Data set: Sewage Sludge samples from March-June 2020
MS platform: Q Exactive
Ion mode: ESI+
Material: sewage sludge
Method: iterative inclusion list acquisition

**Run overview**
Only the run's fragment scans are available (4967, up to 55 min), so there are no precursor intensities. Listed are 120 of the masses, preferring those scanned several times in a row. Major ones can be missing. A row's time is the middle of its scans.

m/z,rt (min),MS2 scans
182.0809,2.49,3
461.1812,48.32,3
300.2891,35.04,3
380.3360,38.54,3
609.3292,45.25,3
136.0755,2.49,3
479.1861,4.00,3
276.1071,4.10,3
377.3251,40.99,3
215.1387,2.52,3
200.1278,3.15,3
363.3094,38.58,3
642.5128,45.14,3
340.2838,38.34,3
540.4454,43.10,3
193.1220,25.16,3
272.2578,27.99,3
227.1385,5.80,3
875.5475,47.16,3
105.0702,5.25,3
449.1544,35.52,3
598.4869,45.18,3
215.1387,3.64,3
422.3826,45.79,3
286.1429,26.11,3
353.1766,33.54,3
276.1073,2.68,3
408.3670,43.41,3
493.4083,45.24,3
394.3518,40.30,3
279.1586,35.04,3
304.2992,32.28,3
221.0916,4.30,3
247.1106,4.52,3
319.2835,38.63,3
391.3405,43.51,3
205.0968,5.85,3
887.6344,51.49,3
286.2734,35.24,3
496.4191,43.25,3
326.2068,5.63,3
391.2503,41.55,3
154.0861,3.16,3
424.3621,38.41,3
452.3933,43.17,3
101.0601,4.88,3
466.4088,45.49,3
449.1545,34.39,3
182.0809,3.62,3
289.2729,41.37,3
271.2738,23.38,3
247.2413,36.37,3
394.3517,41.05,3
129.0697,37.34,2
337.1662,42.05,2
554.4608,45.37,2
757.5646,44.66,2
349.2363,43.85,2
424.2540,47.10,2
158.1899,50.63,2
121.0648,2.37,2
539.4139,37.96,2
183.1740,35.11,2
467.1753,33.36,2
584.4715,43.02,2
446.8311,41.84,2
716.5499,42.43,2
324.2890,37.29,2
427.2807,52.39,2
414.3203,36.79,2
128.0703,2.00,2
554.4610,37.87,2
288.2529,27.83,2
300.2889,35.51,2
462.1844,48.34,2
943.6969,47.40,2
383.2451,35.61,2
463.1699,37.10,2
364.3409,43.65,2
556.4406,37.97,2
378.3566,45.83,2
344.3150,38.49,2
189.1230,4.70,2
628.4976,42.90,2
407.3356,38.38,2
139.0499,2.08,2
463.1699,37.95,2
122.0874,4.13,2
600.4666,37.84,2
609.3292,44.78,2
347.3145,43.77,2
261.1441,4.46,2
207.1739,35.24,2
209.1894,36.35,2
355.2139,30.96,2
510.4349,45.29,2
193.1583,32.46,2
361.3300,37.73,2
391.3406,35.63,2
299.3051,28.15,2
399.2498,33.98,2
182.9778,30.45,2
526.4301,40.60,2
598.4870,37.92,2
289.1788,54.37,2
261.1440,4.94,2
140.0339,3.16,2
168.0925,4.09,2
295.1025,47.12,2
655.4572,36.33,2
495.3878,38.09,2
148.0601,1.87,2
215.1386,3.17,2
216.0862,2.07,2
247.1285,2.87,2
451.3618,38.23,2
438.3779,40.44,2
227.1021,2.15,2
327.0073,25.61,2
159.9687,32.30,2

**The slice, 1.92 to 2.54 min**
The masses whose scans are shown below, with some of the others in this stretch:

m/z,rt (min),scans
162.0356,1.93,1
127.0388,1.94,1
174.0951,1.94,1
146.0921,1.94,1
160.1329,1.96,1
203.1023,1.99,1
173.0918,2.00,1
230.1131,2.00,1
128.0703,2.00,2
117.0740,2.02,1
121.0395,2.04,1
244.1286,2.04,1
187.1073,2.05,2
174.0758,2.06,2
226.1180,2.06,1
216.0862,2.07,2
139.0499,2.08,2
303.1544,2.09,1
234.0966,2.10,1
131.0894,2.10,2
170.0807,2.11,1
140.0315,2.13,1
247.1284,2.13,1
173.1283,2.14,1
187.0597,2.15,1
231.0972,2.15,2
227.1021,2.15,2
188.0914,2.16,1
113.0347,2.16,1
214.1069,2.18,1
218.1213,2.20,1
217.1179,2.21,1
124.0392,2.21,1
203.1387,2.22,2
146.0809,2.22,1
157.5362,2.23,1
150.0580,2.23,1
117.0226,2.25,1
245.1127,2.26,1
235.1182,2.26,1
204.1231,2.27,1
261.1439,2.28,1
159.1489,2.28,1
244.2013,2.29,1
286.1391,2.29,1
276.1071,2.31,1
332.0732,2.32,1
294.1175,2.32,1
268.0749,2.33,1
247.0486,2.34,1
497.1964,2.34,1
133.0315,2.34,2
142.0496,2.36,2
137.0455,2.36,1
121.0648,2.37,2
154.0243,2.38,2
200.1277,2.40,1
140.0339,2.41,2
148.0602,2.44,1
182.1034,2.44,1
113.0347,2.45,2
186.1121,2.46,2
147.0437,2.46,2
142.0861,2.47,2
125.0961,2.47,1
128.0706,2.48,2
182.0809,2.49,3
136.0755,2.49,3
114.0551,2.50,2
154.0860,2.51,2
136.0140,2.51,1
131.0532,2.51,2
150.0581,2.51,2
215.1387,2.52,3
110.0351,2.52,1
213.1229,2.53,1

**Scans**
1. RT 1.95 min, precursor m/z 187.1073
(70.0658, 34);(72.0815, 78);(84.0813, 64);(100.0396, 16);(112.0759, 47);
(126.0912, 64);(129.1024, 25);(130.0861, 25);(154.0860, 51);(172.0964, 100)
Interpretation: Peaks explained: 126.0912 C7H12NO+, 112.0759 C6H10NO+, 84.0813 C5H10N+, 72.0815 C4H10N+. Ion formula C8H15N2O3+; adduct and structure open.
Chance of each structure for C8H14N2O3 [M+H]+: H-pro-ala-oh, CC(NC(=O)C1CCCN1)C(=O)O 18% | something else 82%

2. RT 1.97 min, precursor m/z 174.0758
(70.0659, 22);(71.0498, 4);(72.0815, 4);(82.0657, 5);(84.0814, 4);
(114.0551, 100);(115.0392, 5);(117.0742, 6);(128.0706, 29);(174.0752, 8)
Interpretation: Fragments: 128.0706 C6H10NO2+, 115.0392 C5H7O3+, 114.0551 C5H8NO2+, 70.0659 C4H8N+. C7H12NO4+; most likely C7H11NO4 as [M+H]+. No structure assigned.

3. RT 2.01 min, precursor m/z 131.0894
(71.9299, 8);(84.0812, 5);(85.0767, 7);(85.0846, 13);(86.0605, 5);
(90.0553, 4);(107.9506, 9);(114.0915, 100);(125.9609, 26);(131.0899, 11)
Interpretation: Best ion formula, uncertain: C6H12NO2+. The selected precursor is its M+1 isotope peak.

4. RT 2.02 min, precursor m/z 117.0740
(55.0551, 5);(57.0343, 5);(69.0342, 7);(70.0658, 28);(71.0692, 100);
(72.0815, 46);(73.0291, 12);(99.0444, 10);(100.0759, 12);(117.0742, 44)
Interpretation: Neutral losses: CH2O2 to 71.0692.

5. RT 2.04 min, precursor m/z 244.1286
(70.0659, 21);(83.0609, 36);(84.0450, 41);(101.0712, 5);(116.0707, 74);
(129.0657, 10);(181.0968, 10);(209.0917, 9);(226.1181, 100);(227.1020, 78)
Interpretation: Fragments: 226.1181 C10H16N3O3+, 116.0707 C5H10NO2+. Tentatively glutaminylproline, NC(=O)CCC(N)C(=O)N1CCCC1C(=O)O or a related isomer (C10H17N3O4, [M+H]+). Class: Carboxylic acids and derivatives.

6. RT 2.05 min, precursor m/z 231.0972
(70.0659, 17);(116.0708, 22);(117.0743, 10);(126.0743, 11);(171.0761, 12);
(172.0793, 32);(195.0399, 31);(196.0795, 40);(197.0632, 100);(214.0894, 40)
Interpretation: Ion formula C9H15N2O5+; adduct and structure open. This scan alone may not settle the call. Much of the strong signal is not assigned to this ion.

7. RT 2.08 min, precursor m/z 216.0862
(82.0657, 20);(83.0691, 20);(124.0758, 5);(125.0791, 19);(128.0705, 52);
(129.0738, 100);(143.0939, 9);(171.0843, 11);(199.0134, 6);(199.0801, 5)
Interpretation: Ion formula C9H14NO5+; adduct and structure open. This scan alone may not settle the call. Much of the strong signal is not assigned to this ion.

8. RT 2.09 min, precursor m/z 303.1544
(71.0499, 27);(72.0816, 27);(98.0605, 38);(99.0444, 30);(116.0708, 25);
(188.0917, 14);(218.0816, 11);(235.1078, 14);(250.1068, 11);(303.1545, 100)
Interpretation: Ion formula C13H23N2O6+; adduct and structure open.
Chance of each structure for C13H22N2O6 [M+H]+: Mycosporine glutaminol, COC1=C(NC(CO)CCC(N)=O)CC(O)(CO)CC1=O 18% | something else 82%

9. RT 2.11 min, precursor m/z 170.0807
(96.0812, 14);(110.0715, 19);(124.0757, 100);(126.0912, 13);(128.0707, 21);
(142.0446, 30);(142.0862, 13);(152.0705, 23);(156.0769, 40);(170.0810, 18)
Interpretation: Assigned ions: 152.0705 C8H10NO2+, 128.0707 C6H10NO2+, 124.0757 C7H10NO+. Ion formula C8H12NO3+; adduct and structure open.

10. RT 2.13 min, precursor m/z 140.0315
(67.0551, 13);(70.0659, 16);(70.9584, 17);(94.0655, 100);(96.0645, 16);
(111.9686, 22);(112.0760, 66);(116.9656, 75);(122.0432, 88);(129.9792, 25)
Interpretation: Unassigned.

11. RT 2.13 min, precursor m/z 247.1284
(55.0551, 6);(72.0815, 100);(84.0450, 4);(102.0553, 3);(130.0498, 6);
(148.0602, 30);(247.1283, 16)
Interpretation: Assigned ions: 148.0602 C5H10NO4+, 72.0815 C4H10N+, 55.0551 C4H7+. Likely Val-Glu, CC(C)C(N)C(=O)NC(CCC(=O)O)C(=O)O or a close isomer (C10H18N2O5, [M+H]+).

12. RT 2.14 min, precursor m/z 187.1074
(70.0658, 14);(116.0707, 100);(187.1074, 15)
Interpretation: Peaks explained: 116.0707 C5H10NO2+, 70.0658 C4H8N+. Likely Alanyl-proline, CC(N)C(=O)N1CCCC1C(=O)O or a close isomer (C8H14N2O3, [M+H]+). Class: Carboxylic acids and derivatives.

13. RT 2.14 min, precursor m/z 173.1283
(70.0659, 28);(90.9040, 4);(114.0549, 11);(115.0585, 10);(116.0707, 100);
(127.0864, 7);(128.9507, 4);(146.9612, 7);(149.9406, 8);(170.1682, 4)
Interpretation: Ion formula C8H17N2O2+; adduct and structure open. This scan alone may not settle the call.

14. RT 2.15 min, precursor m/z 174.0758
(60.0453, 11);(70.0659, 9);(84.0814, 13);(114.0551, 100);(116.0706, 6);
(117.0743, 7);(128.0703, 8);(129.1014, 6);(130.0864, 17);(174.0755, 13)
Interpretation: C7H12NO4+; most likely C7H11NO4 as [M+H]+. No structure assigned.

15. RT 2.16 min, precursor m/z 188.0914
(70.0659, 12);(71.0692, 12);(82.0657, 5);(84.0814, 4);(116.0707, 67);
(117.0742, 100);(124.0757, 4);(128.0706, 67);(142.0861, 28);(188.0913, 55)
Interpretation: Ion formula C8H14NO4+; adduct and structure open.

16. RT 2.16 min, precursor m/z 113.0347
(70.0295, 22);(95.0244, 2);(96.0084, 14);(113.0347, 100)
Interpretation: Fragment formulas: 96.0084 C4H2NO2+, 95.0244 C4H3N2O+, 70.0295 C3H4NO+. [M+H]+ of C4H4N2O2, probably Uracil, O=c1cc[nH]c(=O)[nH]1.
Chance of each structure for C4H4N2O2 [M+H]+: Uracil, O=c1cc[nH]c(=O)[nH]1 80% | something else 20%

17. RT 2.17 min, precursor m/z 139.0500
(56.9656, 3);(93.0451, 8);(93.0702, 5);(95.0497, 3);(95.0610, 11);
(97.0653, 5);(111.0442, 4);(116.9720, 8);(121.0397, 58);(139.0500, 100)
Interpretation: [M+H]+ of C6H6N2O2; best candidate, uncertain: Urocanic acid, O=C(O)C=Cc1cnc[nH]1.
Chance of each structure for C6H6N2O2 [M+H]+: Urocanic acid, O=C(O)C=Cc1cnc[nH]1 63% | something else 37%

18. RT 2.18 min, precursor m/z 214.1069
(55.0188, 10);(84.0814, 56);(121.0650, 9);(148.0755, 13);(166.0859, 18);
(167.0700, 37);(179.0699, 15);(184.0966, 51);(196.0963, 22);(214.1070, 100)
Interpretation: C10H16NO4+; most likely C10H15NO4 as [M+H]+. No structure assigned.

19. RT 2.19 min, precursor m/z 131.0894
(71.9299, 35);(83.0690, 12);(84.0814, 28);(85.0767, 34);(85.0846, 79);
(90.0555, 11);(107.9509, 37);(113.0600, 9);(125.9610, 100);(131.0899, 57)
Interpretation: Ion formula C6H12NO2+; adduct and structure open. The selected precursor is its M+1 isotope peak.

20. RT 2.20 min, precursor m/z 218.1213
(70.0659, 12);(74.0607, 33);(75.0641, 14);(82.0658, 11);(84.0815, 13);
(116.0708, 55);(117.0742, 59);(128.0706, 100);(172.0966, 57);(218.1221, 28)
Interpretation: Likely H-thr-pro-oh, CC(O)C(N)C(=O)N1CCCC1C(=O)O or a close isomer (C9H16N2O4, [M+H]+). The selected precursor is its M+1 isotope peak.

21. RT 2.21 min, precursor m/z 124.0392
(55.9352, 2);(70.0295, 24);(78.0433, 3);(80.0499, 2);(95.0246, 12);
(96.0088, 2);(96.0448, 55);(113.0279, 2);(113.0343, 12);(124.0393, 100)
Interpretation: Peaks explained: 96.0448 C5H6NO+, 96.0088 C4H2NO2+, 70.0295 C3H4NO+. C6H6NO2+; most likely C6H5NO2 as [M+H]+. No structure assigned.
Chance of each structure for C6H5NO2 [M+H]+: Isonicotinic acid, O=C(O)c1ccncc1 33% | something else 67%

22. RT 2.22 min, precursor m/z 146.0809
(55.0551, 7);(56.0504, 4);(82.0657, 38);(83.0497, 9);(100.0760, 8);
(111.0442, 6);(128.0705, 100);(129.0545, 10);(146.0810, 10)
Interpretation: C6H12NO3+; most likely C6H11NO3 as [M+H]+. No structure assigned.
Chance of each structure for C6H11NO3 [M+H]+: 5-oxo-norleucine, CC(=O)CCC(N)C(=O)O 10% | Allysine, NC(CCCC=O)C(=O)O 5% | something else 85%

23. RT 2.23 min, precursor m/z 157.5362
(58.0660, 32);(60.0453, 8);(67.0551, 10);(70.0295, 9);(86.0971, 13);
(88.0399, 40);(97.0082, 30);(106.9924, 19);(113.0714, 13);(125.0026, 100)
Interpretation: No annotation.

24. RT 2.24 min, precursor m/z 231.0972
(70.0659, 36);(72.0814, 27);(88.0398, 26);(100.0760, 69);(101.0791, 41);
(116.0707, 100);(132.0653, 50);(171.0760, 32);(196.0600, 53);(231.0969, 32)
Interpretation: Assigned ions: 196.0600 C9H10NO4+, 171.0760 C7H11N2O3+, 132.0653 C5H10NO3+, 116.0707 C5H10NO2+, 100.0760 C5H10NO+, 70.0659 C4H8N+. Tentatively Aspartyl-proline, NC(CC(=O)O)C(=O)N1CCCC1C(=O)O or a related isomer (C9H14N2O5, [M+H]+).

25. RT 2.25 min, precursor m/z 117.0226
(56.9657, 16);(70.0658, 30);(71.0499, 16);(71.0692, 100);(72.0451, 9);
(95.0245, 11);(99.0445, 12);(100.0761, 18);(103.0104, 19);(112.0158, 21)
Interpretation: Not annotated.

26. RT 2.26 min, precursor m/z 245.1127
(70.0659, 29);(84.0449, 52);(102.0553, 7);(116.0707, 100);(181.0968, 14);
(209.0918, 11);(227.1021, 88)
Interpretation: Tentatively Glu-Pro, NC(CCC(=O)O)C(=O)N1CCCC1C(=O)O or a related isomer (C10H16N2O5, [M+H]+).

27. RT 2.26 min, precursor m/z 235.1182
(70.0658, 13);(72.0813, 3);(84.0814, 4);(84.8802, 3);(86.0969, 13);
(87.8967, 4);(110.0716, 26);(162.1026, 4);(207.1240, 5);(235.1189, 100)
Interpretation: [M+H]+ of C11H14N4O2, probably Cyclo(his-pro), O=C1C(Cc2cnc[nH]2)N=C(O)C2CCCN12. Class: Carboxylic acids and derivatives.
Chance of each structure for C11H14N4O2 [M+H]+: Cyclo(his-pro), O=C1C(Cc2cnc[nH]2)N=C(O)C2CCCN12 88% | something else 12%

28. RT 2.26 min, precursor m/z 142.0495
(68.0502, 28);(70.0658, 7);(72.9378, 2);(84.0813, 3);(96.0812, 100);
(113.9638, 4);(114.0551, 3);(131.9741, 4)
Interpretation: Ion formula C6H8NO3+; adduct and structure open. This ion alone may not settle the call.

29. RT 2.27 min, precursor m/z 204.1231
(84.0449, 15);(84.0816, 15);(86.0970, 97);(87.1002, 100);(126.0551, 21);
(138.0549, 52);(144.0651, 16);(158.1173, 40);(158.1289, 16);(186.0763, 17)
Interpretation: Best ion formula, uncertain: C9H18NO4+.

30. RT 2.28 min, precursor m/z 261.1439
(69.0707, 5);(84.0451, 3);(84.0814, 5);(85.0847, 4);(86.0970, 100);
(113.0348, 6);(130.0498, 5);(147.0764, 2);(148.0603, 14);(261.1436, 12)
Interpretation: C11H20N2O5, seen as [M+H]+. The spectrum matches Leu-Glu, CC(C)CC(N)C(=O)NC(CCC(=O)O)C(=O)O (MSI level 2). The isomer Isoleucylglutamate (CCC(C)C(N)C(=O)NC(CCC(=O)O)C(=O)O) fits about as well.

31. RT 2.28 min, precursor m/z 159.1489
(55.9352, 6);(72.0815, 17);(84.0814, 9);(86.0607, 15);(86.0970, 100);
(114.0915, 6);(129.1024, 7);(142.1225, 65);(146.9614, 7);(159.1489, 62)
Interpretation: Formula C8H18N2O, ion [M+H]+. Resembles C3:0 Cadaverine (CCC(=O)NCCCCCN) but not peak for peak; possibly an isomer. Alternative with the same formula: putrescine-C4:0 (CCCC(=O)NCCCCN).

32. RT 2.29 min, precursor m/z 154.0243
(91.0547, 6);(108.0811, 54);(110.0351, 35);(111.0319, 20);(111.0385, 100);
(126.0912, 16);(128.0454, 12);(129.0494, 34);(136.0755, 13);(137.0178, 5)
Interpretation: Best ion formula, uncertain: C5H4N3O3+. This spectrum alone may not be enough to confirm it.

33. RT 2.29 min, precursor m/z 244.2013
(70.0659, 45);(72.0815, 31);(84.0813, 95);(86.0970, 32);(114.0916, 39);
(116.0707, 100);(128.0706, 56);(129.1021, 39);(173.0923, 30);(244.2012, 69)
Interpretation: Best ion formula, uncertain: C12H26N3O2+.

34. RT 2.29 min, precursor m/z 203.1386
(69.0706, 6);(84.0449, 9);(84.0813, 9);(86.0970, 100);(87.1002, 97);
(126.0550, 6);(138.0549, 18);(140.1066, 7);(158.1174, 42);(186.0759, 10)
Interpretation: C9H19N2O3+; most likely C9H18N2O3 as [M+H]+. No structure assigned.
Chance of each structure for C9H18N2O3 [M+H]+: Leu-ala, CC(C)CC(N)C(=O)NC(C)C(=O)O 21% | H-ile-ala-oh, CCC(C)C(N)C(=O)NC(C)C(=O)O 6% | something else 73%

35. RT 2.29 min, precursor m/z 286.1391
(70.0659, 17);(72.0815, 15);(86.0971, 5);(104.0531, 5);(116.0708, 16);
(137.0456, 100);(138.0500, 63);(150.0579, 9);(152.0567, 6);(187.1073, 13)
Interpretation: Likely Glycyl-prolyl-hydroxyproline, NCC(=O)N1CCCC1C(=O)N1CC(O)CC1C(=O)O or a close isomer (C12H19N3O5, [M+H]+). This scan alone may not settle the call.

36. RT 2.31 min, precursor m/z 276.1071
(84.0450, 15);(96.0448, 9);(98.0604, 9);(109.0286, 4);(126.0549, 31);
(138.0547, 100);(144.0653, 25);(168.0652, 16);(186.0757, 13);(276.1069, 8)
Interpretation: Likely N-Acetylmuramic Acid, CC(=O)NC1C(O)OC(CO)C(O)C1OC(C)C(=O)O or a close isomer (C11H19NO8, [M+H-H2O]+). Class: Organooxygen compounds.
Chance of each structure: N-Acetylmuramic Acid, CC(=O)NC1C(O)OC(CO)C(O)C1OC(C)C(=O)O as [M+H-H2O]+ 46% | CC(O)=NC1C2OCC(O2)C(O)C1OC(C)C(=O)O as [M+H]+ 13% | something else 41%

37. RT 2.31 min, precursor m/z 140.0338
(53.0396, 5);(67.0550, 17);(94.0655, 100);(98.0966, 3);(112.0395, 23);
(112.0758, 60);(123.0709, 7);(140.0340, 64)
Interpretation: Best ion formula, uncertain: C6H6NO3+. This spectrum alone may not be enough to confirm it. Much of the strong signal is not assigned to this ion.

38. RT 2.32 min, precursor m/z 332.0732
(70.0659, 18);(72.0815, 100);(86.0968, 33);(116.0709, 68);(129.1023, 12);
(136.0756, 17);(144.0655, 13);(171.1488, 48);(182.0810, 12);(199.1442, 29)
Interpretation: Likely N-Acetylmuramic Acid, CC(=O)NC1C(O)OC(CO)C(O)C1OC(C)C(=O)O or a close isomer (C11H19NO8, [M+K]+). This ion alone may not settle the call.

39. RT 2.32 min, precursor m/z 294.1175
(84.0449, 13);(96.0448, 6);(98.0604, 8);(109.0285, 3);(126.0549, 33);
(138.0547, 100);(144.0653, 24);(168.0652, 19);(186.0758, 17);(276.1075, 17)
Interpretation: Appears at about the same time as scan 36, and together they fit one molecule, C11H19NO8, as [M+H-H2O]+ there and [M+H]+ here. Fragments: 138.0547 C7H8NO2+, 126.0549 C6H8NO2+. N-Acetylmuramic Acid, C11H19NO8, [M+H]+, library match (level 2). SMILES CC(O)=NC1C(O)OC(CO)C(O)C1OC(C)C(=O)O

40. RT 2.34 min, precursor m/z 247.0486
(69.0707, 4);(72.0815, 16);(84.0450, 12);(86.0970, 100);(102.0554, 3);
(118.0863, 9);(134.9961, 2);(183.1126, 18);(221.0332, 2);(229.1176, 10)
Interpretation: Fragments with one fitting formula: 84.0450 C4H6NO+.

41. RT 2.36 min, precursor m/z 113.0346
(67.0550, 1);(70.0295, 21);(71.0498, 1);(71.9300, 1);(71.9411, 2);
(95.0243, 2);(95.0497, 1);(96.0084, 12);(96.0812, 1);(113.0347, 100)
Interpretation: [M+H]+ of C4H4N2O2, probably Uracil, O=c1cc[nH]c(=O)[nH]1. Class: Diazines.
Chance of each structure for C4H4N2O2 [M+H]+: Uracil, O=c1cc[nH]c(=O)[nH]1 78% | something else 22%

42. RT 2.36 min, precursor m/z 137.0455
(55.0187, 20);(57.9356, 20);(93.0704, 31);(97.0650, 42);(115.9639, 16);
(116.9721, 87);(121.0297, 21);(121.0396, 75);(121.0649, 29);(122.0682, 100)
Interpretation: Best ion formula, uncertain: C5H5N4O+. This spectrum alone may not be enough to confirm it. Much of the strong signal is not assigned to this ion.

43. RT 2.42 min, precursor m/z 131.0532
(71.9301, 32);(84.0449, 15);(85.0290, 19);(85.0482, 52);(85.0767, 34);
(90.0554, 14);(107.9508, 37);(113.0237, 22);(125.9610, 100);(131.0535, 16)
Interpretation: Neutral losses: CH2O2 to 85.0482. Fragments with one fitting formula: 85.0767 C4H9N2+.

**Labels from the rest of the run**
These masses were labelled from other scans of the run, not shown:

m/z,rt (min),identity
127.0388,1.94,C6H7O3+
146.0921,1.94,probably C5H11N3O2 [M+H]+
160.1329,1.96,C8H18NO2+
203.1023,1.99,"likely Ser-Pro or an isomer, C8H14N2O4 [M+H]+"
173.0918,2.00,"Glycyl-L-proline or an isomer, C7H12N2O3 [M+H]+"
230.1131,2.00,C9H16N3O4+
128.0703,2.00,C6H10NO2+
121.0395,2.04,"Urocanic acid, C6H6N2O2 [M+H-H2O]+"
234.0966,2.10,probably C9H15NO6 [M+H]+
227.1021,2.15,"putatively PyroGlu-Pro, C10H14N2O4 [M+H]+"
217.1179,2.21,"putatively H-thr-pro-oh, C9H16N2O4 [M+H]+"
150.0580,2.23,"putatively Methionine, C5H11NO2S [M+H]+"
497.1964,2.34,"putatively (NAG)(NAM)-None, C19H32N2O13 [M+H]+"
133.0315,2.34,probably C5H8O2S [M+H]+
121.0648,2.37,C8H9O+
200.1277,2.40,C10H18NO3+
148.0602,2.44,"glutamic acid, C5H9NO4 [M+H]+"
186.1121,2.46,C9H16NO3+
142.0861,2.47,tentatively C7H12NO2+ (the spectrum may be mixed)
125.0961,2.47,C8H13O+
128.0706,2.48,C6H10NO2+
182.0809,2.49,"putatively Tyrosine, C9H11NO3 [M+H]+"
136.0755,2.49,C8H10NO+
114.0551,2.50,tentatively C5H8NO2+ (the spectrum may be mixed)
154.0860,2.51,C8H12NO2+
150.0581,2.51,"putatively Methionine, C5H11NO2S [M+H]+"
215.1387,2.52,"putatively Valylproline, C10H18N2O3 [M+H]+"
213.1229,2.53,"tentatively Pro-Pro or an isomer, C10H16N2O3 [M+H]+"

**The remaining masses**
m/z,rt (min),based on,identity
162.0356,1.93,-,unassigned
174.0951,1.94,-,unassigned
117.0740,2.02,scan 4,unassigned
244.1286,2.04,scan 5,"tentatively glutaminylproline or an isomer, C10H17N3O4 [M+H]+"
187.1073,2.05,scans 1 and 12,"likely Alanyl-proline or an isomer, C8H14N2O3 [M+H]+"
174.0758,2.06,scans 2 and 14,probably C7H11NO4 [M+H]+
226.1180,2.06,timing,probably [M+H-H2O]+ of the molecule that gives 244.1286 (tentatively glutaminylproline or an isomer)
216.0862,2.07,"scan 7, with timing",probably [M+H-H2O]+ of the molecule that gives 234.0966 (C9H15NO6)
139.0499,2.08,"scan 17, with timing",probably [M+H]+ of the molecule that gives 121.0395 (Urocanic acid)
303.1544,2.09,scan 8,C13H23N2O6+
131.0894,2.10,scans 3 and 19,perhaps an isotope peak of C6H12NO2+
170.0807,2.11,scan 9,C8H12NO3+
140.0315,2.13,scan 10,unassigned
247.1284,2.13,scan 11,"likely Val-Glu or an isomer, C10H18N2O5 [M+H]+"
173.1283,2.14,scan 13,probably C8H17N2O2+
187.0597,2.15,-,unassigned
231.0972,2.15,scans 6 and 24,"tentatively Aspartyl-proline or an isomer, C9H14N2O5 [M+H]+"
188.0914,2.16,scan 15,C8H14NO4+
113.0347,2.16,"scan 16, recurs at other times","likely Uracil, C4H4N2O2 [M+H]+ (perhaps background, or a peak's tail)"
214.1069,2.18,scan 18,probably C10H15NO4 [M+H]+
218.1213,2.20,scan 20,perhaps an isotope peak of C9H17N2O4+
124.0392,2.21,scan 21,probably C6H5NO2 [M+H]+
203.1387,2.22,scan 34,probably C9H18N2O3 [M+H]+
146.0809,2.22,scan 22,probably C6H11NO3 [M+H]+
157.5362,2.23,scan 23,unassigned
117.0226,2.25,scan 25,unassigned
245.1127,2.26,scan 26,"tentatively Glu-Pro or an isomer, C10H16N2O5 [M+H]+"
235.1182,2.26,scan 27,"likely Cyclo(his-pro), C11H14N4O2 [M+H]+"
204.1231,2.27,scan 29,tentatively C9H18NO4+
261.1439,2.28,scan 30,"putatively Leu-Glu or an isomer, C11H20N2O5 [M+H]+"
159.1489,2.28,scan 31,"tentatively C3:0 Cadaverine or an isomer, C8H18N2O [M+H]+"
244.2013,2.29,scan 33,tentatively C12H26N3O2+
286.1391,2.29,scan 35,"likely Glycyl-prolyl-hydroxyproline or an isomer, C12H19N3O5 [M+H]+"
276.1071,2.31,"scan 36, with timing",probably [M+H-H2O]+ of the molecule that gives 294.1175 (putatively N-Acetylmuramic Acid)
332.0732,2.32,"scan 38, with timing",probably [M+K]+ of the molecule that gives 294.1175 (putatively N-Acetylmuramic Acid)
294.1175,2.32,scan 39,"putatively N-Acetylmuramic Acid, C11H19NO8 [M+H]+"
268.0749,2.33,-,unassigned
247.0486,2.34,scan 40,unassigned
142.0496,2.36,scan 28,probably C6H8NO3+
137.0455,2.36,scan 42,tentatively C5H5N4O+ (the spectrum may be mixed)
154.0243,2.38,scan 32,tentatively C5H4N3O3+
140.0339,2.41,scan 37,tentatively C6H6NO3+ (the spectrum may be mixed)
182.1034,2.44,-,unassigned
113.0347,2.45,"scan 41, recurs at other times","likely Uracil, C4H4N2O2 [M+H]+ (perhaps background, or a peak's tail)"
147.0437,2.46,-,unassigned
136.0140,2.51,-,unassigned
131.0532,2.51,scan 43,unassigned
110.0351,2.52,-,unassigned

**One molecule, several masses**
- At 2.04 min, 2 masses probably come from one molecule, Urocanic acid (C6H6N2O2): 121.0395 [M+H-H2O]+ and 139.0499 [M+H]+.
- At 2.04 min, 2 masses probably come from one molecule, tentatively glutaminylproline or an isomer (C10H17N3O4): 244.1286 [M+H]+ and 226.1180 [M+H-H2O]+.
- At 2.10 min, 2 masses probably come from one molecule, C9H15NO6: 234.0966 [M+H]+ and 216.0862 [M+H-H2O]+.
- At 2.32 min, 3 masses probably come from one molecule, putatively N-Acetylmuramic Acid (C11H19NO8): 294.1175 [M+H]+, 332.0732 [M+K]+ and 276.1071 [M+H-H2O]+.